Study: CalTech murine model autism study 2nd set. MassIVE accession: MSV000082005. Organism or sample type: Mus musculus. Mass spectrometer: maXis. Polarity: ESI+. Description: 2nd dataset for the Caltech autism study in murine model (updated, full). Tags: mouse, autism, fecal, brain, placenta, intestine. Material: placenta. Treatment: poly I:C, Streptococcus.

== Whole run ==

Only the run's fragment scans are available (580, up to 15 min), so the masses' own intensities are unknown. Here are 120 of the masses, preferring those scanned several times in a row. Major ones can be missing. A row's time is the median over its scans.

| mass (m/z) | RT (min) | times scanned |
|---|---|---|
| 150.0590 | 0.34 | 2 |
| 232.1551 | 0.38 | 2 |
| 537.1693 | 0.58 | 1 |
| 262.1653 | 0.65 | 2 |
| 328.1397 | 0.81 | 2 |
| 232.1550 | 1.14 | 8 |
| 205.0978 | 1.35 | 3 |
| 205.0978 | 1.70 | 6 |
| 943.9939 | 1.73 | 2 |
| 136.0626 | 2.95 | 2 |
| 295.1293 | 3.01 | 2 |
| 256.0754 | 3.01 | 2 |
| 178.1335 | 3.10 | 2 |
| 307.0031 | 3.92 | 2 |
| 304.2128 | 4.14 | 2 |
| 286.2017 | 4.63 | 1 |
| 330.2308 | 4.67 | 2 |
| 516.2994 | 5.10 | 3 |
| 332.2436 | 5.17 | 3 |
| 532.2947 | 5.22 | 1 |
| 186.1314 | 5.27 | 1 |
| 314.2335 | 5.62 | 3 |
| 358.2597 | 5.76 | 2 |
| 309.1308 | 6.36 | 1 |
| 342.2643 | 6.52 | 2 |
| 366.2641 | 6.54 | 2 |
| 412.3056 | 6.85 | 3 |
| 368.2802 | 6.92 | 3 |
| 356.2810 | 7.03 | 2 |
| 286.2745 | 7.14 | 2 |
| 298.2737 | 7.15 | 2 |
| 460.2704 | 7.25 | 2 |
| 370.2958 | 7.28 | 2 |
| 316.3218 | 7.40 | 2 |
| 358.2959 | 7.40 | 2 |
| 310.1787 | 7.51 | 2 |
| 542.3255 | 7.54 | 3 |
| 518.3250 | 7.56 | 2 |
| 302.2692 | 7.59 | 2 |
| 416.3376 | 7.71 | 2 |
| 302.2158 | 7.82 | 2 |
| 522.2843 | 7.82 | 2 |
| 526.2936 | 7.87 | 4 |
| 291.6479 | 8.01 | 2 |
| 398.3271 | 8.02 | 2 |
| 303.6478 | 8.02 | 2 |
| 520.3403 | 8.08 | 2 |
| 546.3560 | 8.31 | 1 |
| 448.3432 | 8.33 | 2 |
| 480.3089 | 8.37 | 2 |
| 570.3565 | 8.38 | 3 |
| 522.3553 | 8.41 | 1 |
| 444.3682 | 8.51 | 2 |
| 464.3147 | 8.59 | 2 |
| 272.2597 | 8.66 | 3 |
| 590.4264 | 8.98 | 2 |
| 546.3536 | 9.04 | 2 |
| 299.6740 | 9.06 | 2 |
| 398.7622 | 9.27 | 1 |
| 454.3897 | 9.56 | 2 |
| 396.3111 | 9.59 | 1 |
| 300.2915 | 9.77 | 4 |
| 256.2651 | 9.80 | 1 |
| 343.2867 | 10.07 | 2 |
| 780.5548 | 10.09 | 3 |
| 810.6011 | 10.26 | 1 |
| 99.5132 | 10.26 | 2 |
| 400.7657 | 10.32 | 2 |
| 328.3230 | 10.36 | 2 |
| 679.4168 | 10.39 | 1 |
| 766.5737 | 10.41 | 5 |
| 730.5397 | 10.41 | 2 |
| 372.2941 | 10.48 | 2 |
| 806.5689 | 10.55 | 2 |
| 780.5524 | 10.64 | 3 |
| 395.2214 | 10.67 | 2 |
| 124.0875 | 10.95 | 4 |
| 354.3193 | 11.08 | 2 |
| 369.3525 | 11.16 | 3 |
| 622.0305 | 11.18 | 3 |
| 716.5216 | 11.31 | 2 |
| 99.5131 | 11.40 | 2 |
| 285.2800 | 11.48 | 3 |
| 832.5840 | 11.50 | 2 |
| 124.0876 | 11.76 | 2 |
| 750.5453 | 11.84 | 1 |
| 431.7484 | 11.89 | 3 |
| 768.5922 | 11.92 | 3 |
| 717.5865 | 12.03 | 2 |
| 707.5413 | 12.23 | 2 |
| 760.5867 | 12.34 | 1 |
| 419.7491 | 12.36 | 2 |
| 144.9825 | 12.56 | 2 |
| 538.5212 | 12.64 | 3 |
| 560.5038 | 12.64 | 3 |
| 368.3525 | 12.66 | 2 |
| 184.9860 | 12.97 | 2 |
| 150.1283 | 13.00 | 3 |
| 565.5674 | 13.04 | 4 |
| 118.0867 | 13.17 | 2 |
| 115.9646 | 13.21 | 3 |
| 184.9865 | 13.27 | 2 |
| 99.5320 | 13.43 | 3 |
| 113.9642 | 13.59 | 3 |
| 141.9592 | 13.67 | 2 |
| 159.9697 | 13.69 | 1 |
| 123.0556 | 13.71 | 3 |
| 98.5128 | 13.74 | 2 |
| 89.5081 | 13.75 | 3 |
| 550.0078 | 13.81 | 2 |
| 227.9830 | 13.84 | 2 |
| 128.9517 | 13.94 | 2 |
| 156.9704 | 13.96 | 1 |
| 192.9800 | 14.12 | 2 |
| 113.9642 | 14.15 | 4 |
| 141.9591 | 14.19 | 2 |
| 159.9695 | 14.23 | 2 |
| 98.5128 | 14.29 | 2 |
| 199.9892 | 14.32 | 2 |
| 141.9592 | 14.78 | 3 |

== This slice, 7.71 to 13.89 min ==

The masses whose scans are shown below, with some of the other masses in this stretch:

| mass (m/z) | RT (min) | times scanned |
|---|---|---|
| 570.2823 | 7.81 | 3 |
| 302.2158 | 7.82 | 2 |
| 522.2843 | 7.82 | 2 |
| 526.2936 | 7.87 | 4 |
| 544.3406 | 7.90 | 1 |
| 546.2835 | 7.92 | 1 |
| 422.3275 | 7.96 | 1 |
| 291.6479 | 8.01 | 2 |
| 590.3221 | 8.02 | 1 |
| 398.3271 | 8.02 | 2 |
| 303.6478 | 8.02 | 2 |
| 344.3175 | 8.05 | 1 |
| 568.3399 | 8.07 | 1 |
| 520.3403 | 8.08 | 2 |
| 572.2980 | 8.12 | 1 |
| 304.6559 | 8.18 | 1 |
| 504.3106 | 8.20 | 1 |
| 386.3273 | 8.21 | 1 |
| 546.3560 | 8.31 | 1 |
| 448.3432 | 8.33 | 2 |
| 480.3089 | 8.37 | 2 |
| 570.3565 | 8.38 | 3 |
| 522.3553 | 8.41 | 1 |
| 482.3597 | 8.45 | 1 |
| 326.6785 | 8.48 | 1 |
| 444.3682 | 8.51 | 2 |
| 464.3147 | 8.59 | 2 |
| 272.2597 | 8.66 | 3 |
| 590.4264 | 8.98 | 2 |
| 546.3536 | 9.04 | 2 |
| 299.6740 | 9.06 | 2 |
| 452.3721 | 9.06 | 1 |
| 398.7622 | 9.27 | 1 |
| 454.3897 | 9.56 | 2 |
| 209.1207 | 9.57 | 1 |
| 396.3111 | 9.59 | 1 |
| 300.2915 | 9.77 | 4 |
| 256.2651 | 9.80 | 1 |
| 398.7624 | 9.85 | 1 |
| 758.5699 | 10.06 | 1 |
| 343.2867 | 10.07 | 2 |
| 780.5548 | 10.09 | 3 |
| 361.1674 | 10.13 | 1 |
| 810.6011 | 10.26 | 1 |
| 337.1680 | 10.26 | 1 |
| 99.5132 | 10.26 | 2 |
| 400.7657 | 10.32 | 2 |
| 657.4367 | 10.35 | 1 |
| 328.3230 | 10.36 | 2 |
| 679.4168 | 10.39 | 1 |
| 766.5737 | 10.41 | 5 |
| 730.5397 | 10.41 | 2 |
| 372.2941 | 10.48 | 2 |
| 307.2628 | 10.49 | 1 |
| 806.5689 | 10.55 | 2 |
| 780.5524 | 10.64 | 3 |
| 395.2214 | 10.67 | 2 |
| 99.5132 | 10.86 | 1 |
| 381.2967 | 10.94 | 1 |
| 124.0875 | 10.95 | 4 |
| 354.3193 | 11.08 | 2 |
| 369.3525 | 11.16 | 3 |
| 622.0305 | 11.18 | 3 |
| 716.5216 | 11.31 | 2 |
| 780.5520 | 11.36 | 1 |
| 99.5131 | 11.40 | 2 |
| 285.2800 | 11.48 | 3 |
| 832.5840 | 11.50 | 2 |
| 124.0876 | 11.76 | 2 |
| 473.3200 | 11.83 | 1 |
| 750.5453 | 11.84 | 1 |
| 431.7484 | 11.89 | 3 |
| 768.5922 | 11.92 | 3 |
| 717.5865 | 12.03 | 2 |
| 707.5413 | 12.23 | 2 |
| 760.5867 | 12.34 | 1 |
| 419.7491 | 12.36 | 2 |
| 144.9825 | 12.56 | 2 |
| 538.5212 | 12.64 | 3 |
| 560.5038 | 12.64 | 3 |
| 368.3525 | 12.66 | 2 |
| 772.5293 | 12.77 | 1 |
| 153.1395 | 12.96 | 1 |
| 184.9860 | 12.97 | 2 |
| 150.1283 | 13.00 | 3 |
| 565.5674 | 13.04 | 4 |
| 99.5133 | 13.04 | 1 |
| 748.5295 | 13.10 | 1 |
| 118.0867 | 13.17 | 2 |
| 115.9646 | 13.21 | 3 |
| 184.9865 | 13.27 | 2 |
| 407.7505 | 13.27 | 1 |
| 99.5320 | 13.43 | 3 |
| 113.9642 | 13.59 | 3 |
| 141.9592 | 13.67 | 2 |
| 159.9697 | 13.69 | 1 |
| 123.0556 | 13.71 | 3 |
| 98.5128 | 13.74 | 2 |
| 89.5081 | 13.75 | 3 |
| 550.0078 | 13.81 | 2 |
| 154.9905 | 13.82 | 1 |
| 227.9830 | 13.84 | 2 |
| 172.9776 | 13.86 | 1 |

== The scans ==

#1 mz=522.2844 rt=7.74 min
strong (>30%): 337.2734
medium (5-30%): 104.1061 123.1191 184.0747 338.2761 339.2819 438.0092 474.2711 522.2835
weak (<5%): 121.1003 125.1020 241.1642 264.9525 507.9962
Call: Best ion formula, uncertain: C24H45NO9P+.
Annotated peaks: 522.2835 C24H45NO9P+ precursor | 337.2734 C21H37O3+ | 184.0747 C5H15NO4P+ | 121.1003 C9H13+ | 104.1061 C5H14NO+

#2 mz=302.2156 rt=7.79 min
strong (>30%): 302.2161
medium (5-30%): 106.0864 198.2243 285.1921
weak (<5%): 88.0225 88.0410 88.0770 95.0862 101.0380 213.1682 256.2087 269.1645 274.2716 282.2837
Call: Best ion formula, uncertain: C16H32NO2S+. This scan alone may not settle the call.

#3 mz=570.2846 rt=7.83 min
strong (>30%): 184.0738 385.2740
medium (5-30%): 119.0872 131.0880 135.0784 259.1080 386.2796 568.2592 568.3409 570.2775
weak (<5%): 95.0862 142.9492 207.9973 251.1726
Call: Best ion formula, uncertain: C28H45NO9P+.

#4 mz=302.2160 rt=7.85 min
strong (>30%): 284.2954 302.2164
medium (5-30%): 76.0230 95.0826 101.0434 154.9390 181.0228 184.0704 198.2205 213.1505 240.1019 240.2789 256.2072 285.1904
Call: Best ion formula, uncertain: C16H32NO2S+. This scan alone may not settle the call.

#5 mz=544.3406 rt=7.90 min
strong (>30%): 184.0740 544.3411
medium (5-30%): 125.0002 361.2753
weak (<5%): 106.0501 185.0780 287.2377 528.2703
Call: Likely formula C28H50NO7P ([M+H]+, ion C28H51NO7P+). Likely class: Glycerophospholipids.
Annotated peaks: 544.3411 C28H51NO7P+ precursor | 361.2753 C23H37O3+ | 287.2377 C20H31O+ | 184.0740 C5H15NO4P+ | 125.0002 C2H6O4P+ | 106.0501 C3H8NO3+

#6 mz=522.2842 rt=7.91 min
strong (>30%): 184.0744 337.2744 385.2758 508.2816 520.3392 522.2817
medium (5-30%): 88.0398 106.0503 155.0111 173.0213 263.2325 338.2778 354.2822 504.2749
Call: A weak lead: LPS 18:2, C24H44NO9P, [M+H]+.
Annotated peaks: 522.2817 C24H45NO9P+ precursor | 504.2749 C24H43NO8P+ (H2O lost) | 337.2744 C21H37O3+ | 184.0744 C5H15NO4P+ | 173.0213 C3H10O6P+ | 155.0111 C3H8O5P+ | 106.0503 C3H8NO3+ | 88.0398 C3H6NO2+

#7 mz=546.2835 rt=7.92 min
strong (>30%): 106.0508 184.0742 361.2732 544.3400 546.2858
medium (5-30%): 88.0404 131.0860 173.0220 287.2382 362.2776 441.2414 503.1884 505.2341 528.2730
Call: Probably LPS 20:4, C26H44NO9P, as [M+H]+.
Annotated peaks: 546.2858 C26H45NO9P+ precursor | 528.2730 C26H43NO8P+ (H2O lost) | 441.2414 C23H38O6P+ | 361.2732 C23H37O3+ | 287.2382 C20H31O+ | 184.0742 C5H15NO4P+ | 173.0220 C3H10O6P+ | 131.0860 C10H11+ | 106.0508 C3H8NO3+ | 88.0404 C3H6NO2+

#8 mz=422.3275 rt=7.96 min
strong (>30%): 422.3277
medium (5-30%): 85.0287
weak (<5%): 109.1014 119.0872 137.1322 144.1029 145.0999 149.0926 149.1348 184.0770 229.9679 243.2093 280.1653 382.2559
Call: Best ion formula, uncertain: C25H44NO4+.
Annotated peaks: 422.3277 C25H44NO4+ precursor | 184.0770 C12H10NO+ | 144.1029 C7H14NO2+ | 137.1322 C10H17+ | 119.0872 C9H11+ | 109.1014 C8H13+ | 85.0287 C4H5O2+

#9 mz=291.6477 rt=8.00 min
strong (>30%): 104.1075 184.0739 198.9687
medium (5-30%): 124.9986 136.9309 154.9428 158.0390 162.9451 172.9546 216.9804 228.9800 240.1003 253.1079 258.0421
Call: Unknown.

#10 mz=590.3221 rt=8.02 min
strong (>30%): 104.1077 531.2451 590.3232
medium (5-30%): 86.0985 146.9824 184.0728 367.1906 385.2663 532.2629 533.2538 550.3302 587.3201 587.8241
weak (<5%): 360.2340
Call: Best ion formula, uncertain: C30H50NNaO7P+. This scan alone may not settle the call.

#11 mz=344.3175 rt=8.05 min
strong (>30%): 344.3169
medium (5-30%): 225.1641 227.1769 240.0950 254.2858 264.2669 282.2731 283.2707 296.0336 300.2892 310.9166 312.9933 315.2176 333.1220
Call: Best ion formula, uncertain: C20H42NO3+.

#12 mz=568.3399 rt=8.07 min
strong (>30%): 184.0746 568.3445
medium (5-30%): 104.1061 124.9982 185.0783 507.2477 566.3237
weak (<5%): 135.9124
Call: lysophosphatidylcholine; LPC 22:6; C30H50NO7P; [M+H]+.
Annotated peaks: 568.3445 C30H51NO7P+ precursor | 184.0746 C5H15NO4P+ | 104.1061 C5H14NO+

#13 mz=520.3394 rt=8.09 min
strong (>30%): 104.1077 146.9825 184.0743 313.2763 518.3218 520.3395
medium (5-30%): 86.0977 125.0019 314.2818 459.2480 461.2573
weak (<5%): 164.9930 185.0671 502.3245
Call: The ion is C26H51NO7P+.

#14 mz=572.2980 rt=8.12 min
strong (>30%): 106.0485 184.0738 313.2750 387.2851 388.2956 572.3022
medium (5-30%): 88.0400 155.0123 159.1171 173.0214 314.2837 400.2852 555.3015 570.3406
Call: Best ion formula, uncertain: C26H48NNaO9P+. This ion alone may not settle the call.
Annotated peaks: 572.3022 C26H48NNaO9P+ precursor | 388.2956 C19H44NNaO3P+ | 313.2750 C19H37O3+ | 159.1171 C12H15+ | 88.0400 C3H6NO2+

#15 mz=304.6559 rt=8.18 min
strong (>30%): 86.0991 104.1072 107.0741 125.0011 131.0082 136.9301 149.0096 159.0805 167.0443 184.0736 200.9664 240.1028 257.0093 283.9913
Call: By mass alone: 104.1072 C5H14NO+. Possible markers: 104.1072 (choline).

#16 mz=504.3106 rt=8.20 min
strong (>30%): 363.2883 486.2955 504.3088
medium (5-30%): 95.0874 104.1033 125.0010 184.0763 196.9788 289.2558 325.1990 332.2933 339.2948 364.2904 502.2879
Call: The ion is C25H47NO7P+.

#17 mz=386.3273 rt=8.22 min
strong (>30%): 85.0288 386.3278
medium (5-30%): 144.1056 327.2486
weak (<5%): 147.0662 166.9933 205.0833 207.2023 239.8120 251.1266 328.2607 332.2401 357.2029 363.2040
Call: Best ion formula, uncertain: C22H44NO4+. Likely class: Fatty Acyls.
Annotated peaks: 386.3278 C22H44NO4+ precursor | 147.0662 C6H11O4+ | 85.0288 C4H5O2+

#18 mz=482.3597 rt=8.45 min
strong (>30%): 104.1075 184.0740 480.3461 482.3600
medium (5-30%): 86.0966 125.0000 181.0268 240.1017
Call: The ion is C24H53NO6P+.
Annotated peaks: 482.3600 C24H53NO6P+ precursor | 184.0740 C5H15NO4P+ | 181.0268 C5H10O5P+ | 125.0000 C2H6O4P+ | 104.1075 C5H14NO+ | 86.0966 C5H12N+

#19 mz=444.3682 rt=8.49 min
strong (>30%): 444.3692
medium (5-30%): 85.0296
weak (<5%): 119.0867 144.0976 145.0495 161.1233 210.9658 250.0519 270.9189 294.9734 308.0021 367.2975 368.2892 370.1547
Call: A weak lead: CAR 18:0;O, C25H49NO5, [M+H]+.

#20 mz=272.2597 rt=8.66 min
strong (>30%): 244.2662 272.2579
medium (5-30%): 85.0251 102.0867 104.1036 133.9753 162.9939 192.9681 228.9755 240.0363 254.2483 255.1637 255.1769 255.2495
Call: The ion is C16H34NO2+.

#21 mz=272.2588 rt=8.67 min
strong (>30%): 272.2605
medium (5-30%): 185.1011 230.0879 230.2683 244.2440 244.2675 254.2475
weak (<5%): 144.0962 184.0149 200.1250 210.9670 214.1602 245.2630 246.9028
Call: Best ion formula, uncertain: C16H34NO2+.

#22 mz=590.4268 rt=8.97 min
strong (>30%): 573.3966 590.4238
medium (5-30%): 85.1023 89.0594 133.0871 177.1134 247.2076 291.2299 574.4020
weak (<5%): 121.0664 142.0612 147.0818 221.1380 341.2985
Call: Likely formula C31H56O9 ([M+NH4]+, ion C31H60NO9+).
Possible structures for C31H56O9 [M+NH4]+ (probability): CCCCCCC(C)(C)c1ccc(OCCOCCOCCOCCOCCOCCOCCOCCO)cc1, p=0.19 | CCCCCCCCCc1ccc(OCCOCCOCCOCCOCCOCCOCCOCCO)cc1, p=0.18 | something else, p=0.63
Annotated peaks: 590.4238 C31H60NO9+ precursor | 247.2076 C17H27O+ | 147.0818 C10H11O+ | 121.0664 C8H9O+ | 85.1023 C6H13+

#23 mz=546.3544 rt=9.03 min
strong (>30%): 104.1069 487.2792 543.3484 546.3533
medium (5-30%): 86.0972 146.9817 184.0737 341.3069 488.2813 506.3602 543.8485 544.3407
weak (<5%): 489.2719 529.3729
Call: Probably LPC 18:0, C26H54NO7P, as [M+Na]+.
Annotated peaks: 546.3533 C26H54NNaO7P+ precursor | 487.2792 C23H45NaO7P+ (C3H9N lost) | 341.3069 C21H41O3+ | 146.9817 C2H5NaO4P+ | 104.1069 C5H14NO+ | 86.0972 C5H12N+

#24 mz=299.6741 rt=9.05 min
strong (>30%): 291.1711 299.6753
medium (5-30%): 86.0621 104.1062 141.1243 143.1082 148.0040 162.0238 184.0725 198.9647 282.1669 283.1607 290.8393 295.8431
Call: Unassigned.

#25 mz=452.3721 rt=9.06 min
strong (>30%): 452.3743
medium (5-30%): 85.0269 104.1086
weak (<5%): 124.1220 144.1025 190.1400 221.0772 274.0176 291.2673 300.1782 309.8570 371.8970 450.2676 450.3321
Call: Best ion formula, uncertain: C27H50NO4+.

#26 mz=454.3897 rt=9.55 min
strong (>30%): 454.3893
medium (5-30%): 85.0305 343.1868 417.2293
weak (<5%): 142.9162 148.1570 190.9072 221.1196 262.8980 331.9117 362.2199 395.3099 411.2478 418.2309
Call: Best ion formula, uncertain: C27H52NO4+.

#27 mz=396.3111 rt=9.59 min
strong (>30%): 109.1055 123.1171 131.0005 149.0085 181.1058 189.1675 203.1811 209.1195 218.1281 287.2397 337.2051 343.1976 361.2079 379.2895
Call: Best ion formula, uncertain: C23H42NO4+. Some main peaks are unassigned, so the spectrum may be mixed.

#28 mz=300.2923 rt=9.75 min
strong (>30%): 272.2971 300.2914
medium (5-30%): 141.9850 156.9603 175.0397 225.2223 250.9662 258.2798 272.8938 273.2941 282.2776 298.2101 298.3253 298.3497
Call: The ion is C18H38NO2+. This scan alone may not settle the call.

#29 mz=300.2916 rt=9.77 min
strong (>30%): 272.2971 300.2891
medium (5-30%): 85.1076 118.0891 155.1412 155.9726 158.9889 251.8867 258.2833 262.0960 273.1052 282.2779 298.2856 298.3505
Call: Best ion formula, uncertain: C18H38NO2+.

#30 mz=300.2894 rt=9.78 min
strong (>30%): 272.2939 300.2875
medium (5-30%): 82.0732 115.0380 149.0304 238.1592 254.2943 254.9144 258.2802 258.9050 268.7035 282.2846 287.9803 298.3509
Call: Precursor loses CO to 272.2939, C2H2O to 258.2802.

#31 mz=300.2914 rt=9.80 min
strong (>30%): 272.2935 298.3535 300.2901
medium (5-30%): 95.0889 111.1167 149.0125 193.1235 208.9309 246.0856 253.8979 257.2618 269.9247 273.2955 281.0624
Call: Best ion formula, uncertain: C18H38NO2+.

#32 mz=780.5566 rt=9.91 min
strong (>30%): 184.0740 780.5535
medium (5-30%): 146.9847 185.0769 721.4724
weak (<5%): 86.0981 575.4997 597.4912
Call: Best ion formula, uncertain: C42H80NNaO8P+.
Annotated peaks: 780.5535 C42H80NNaO8P+ precursor | 146.9847 C4H4O4P+ | 86.0981 C5H12N+

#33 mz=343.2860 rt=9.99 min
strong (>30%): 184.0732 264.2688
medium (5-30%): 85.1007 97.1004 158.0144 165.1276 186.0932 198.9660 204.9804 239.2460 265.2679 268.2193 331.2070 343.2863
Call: By mass alone: 97.1004 C7H13+, 85.1007 C6H13+.

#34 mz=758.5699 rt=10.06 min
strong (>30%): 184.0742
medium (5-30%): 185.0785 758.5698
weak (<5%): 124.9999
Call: A weak lead: PC 34:2, C42H80NO8P, [M+H]+.
Annotated peaks: 758.5698 C42H81NO8P+ precursor | 184.0742 C5H15NO4P+

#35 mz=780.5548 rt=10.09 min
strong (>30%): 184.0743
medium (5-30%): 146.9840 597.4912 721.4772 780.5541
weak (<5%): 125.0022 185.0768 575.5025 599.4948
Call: Comes out with scan 34, and the two masses fit one molecule, C42H80NO8P, as [M+H]+ there and [M+Na]+ here. So this ion is probably C42H80NNaO8P+.
Annotated peaks: 780.5541 C42H80NNaO8P+ precursor | 721.4772 C39H71NaO8P+ (C3H9N lost) | 146.9840 C4H4O4P+

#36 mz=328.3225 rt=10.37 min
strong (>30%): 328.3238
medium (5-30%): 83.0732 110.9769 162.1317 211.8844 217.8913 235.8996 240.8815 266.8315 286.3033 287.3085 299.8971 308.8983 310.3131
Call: Best ion formula, uncertain: C20H42NO2+.

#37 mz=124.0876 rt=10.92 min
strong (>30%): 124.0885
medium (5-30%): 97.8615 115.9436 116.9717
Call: Best ion formula, uncertain: C6H10N3+. This scan alone may not settle the call.

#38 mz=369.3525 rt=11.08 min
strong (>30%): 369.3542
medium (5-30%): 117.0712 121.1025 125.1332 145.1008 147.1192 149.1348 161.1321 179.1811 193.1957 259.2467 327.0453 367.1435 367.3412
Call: The ion is C27H45+. This scan alone may not settle the call.

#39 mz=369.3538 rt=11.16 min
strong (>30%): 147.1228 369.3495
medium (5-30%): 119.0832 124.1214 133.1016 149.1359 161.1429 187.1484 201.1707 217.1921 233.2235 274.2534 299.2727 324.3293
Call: Best ion formula, uncertain: C27H45+. This scan alone may not settle the call.

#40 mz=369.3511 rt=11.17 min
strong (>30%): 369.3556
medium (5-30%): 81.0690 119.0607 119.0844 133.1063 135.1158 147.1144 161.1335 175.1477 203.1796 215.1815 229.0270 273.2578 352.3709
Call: The ion is C27H45+.

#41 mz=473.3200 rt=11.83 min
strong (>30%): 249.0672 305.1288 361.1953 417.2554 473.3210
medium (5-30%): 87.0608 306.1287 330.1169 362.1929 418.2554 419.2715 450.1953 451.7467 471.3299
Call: Likely formula C29H45O3P ([M+H]+, ion C29H46O3P+). Likely class: Benzene and substituted derivatives.
Possible structures for C29H45O3P [M+H]+ (probability): CC(C)(C)c1ccc(OP(C)(=O)Oc2ccc(C(C)(C)C)cc2C(C)(C)C)c(C(C)(C)C)c1, p=0.25 | bis(2,4-ditert-butylphenyl) methyl phosphite, COP(Oc1ccc(C(C)(C)C)cc1C(C)(C)C)Oc1ccc(C(C)(C)C)cc1C(C)(C)C, p=0.14 | Cc1cc(C(C)(C)C)c(OP(O)Oc2ccc(C(C)(C)C)cc2C(C)(C)C)c(C(C)(C)C)c1, p=0.11 | something else, p=0.50
Annotated peaks: 473.3210 C29H46O3P+ precursor | 419.2715 C25H40O3P+ (C4H6 lost) | 417.2554 C25H38O3P+ (C4H8 lost) | 361.1953 C21H30O3P+ | 305.1288 C17H22O3P+ | 249.0672 C13H14O3P+

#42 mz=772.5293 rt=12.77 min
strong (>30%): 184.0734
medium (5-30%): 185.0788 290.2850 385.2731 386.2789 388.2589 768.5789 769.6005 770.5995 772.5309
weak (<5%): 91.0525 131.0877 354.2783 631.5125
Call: Likely formula C45H74NO7P ([M+H]+, ion C45H75NO7P+). Likely class: Glycerophospholipids.
Annotated peaks: 772.5309 C45H75NO7P+ precursor | 290.2850 C20H36N+ | 184.0734 C5H15NO4P+

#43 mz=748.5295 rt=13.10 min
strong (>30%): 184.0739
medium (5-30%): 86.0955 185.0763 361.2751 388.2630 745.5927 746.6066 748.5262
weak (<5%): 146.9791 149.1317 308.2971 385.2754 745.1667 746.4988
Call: Likely formula C43H74NO7P ([M+H]+, ion C43H75NO7P+). Likely class: Glycerophospholipids.
Annotated peaks: 748.5262 C43H75NO7P+ precursor | 361.2751 C23H37O3+ | 184.0739 C5H15NO4P+ | 86.0955 C5H12N+

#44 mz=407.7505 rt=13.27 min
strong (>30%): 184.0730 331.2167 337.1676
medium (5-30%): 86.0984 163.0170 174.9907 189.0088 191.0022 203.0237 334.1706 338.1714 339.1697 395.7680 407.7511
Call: Unassigned.

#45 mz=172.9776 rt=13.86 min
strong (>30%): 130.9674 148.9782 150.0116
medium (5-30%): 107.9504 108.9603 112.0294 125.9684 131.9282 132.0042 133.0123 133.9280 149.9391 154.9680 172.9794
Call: Precursor loses H2O to 154.9680, C2H2O to 130.9674.

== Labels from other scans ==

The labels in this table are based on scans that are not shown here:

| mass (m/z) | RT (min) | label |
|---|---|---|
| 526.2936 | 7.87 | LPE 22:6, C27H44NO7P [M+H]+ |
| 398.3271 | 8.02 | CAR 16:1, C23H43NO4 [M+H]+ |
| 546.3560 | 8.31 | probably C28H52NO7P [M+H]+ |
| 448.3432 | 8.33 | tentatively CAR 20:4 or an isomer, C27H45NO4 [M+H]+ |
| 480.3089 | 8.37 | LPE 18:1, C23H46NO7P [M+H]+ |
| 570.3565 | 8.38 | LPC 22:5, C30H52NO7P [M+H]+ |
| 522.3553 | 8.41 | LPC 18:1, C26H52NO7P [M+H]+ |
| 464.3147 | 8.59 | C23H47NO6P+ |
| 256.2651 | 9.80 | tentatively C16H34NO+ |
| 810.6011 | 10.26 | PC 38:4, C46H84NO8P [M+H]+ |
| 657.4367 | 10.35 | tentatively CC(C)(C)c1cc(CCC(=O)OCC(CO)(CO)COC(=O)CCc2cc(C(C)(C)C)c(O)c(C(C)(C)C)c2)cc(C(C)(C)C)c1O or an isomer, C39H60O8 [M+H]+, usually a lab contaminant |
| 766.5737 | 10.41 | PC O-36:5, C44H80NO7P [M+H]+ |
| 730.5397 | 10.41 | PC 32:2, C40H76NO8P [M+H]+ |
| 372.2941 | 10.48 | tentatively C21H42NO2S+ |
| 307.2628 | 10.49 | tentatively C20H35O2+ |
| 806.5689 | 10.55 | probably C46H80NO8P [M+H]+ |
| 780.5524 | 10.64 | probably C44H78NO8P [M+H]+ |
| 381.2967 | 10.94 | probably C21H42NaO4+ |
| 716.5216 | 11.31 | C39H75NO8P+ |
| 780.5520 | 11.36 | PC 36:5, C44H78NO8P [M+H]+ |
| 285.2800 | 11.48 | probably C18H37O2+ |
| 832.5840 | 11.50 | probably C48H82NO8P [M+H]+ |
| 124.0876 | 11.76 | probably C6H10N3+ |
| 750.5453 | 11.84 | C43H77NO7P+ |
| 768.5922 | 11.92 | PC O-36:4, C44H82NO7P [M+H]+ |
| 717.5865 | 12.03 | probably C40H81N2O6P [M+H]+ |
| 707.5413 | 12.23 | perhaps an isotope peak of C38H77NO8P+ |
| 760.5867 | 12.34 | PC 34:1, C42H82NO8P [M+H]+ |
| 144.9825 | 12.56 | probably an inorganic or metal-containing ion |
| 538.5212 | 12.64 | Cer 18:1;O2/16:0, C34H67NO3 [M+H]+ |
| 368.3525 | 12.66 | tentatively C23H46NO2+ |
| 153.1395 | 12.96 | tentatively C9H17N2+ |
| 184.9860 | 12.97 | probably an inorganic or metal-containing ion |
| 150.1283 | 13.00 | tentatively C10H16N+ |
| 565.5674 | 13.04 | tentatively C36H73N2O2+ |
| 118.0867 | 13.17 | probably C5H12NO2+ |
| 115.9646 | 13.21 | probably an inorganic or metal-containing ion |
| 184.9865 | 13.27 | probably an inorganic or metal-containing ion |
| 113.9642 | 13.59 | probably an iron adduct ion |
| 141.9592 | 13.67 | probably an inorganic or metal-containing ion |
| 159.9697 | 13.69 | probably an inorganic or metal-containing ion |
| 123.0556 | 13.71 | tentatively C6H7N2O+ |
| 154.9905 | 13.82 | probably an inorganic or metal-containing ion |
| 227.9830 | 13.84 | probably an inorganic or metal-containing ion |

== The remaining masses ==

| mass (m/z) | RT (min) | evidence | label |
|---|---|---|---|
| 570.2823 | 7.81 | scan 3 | tentatively C28H45NO9P+ |
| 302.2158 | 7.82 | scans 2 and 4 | tentatively C16H32NO2S+ |
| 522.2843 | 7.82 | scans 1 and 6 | tentatively LPS 18:2, C24H44NO9P [M+H]+ |
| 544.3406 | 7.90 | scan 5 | probably C28H50NO7P [M+H]+ |
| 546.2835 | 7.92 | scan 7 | likely LPS 20:4, C26H44NO9P [M+H]+ |
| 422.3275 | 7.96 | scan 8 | tentatively C25H44NO4+ |
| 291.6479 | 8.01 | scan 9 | no label |
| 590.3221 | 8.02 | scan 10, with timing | probably [M+Na]+ of the molecule that gives 568.3399 (LPC 22:6) |
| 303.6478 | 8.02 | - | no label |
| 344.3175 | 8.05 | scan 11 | tentatively C20H42NO3+ |
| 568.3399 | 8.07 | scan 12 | LPC 22:6, C30H50NO7P [M+H]+ |
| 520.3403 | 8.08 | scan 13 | probably C26H51NO7P+ |
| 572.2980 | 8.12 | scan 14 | tentatively C26H48NNaO9P+ |
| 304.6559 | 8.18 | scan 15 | no label |
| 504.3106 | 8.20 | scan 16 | probably C25H47NO7P+ |
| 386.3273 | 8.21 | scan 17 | tentatively C22H44NO4+ |
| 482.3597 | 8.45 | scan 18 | C24H53NO6P+ |
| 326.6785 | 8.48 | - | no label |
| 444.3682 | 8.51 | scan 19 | tentatively CAR 18:0;O, C25H49NO5 [M+H]+ |
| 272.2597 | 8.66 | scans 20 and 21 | probably C16H34NO2+ |
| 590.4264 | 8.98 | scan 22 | probably C31H56O9 [M+NH4]+ |
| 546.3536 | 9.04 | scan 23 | likely LPC 18:0, C26H54NO7P [M+Na]+ |
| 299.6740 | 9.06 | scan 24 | no label |
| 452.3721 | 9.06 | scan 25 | tentatively C27H50NO4+ |
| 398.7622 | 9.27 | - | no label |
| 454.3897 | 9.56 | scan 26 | tentatively C27H52NO4+ |
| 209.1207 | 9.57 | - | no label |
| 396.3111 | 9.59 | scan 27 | tentatively C23H42NO4+ (the spectrum may be mixed) |
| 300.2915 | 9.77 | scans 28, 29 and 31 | probably C18H38NO2+ |
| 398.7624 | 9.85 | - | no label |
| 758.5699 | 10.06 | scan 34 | tentatively PC 34:2, C42H80NO8P [M+H]+ |
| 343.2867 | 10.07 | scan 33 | no label |
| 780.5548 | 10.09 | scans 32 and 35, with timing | probably [M+Na]+ of the molecule that gives 758.5699 (tentatively PC 34:2) |
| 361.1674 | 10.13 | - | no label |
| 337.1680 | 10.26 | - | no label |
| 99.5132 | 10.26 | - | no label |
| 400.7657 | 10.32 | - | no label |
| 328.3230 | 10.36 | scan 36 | tentatively C20H42NO2+ |
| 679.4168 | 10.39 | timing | probably [M+Na]+ of the molecule that gives 657.4367 (C39H60O8), usually a lab contaminant |
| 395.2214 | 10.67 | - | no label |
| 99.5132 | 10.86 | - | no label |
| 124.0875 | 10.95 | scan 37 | tentatively C6H10N3+ |
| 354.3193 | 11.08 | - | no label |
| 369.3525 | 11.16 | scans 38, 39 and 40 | probably C27H45+ |
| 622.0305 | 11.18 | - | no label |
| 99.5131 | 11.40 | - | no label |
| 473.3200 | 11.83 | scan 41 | probably C29H45O3P [M+H]+ |
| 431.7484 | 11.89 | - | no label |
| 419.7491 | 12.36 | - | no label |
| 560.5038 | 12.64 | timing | probably [M+Na]+ of the molecule that gives 538.5212 (Cer 18:1;O2/16:0) |
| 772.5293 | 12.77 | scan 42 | probably C45H74NO7P [M+H]+ |
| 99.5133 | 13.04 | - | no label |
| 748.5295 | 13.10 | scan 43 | probably C43H74NO7P [M+H]+ |
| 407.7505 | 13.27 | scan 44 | no label |
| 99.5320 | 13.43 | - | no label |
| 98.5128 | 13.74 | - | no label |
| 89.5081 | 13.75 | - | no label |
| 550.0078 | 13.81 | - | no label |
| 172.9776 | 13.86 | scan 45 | no label |

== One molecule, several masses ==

- At 8.07 min, 2 masses probably come from one molecule, LPC 22:6 (C30H50NO7P): 568.3399 [M+H]+ and 590.3221 [M+Na]+.
- At 10.06 min, 2 masses probably come from one molecule, tentatively PC 34:2 (C42H80NO8P): 758.5699 [M+H]+ and 780.5548 [M+Na]+.
- At 10.35 min, 2 masses probably come from one molecule, tentatively CC(C)(C)c1cc(CCC(=O)OCC(CO)(CO)COC(=O)CCc2cc(C(C)(C)C)c(O)c(C(C)(C)C)c2)cc(C(C)(C)C)c1O or an isomer (C39H60O8), usually a lab contaminant: 657.4367 [M+H]+ and 679.4168 [M+Na]+.
- At 12.64 min, 2 masses probably come from one molecule, Cer 18:1;O2/16:0 (C34H67NO3): 538.5212 [M+H]+ and 560.5038 [M+Na]+.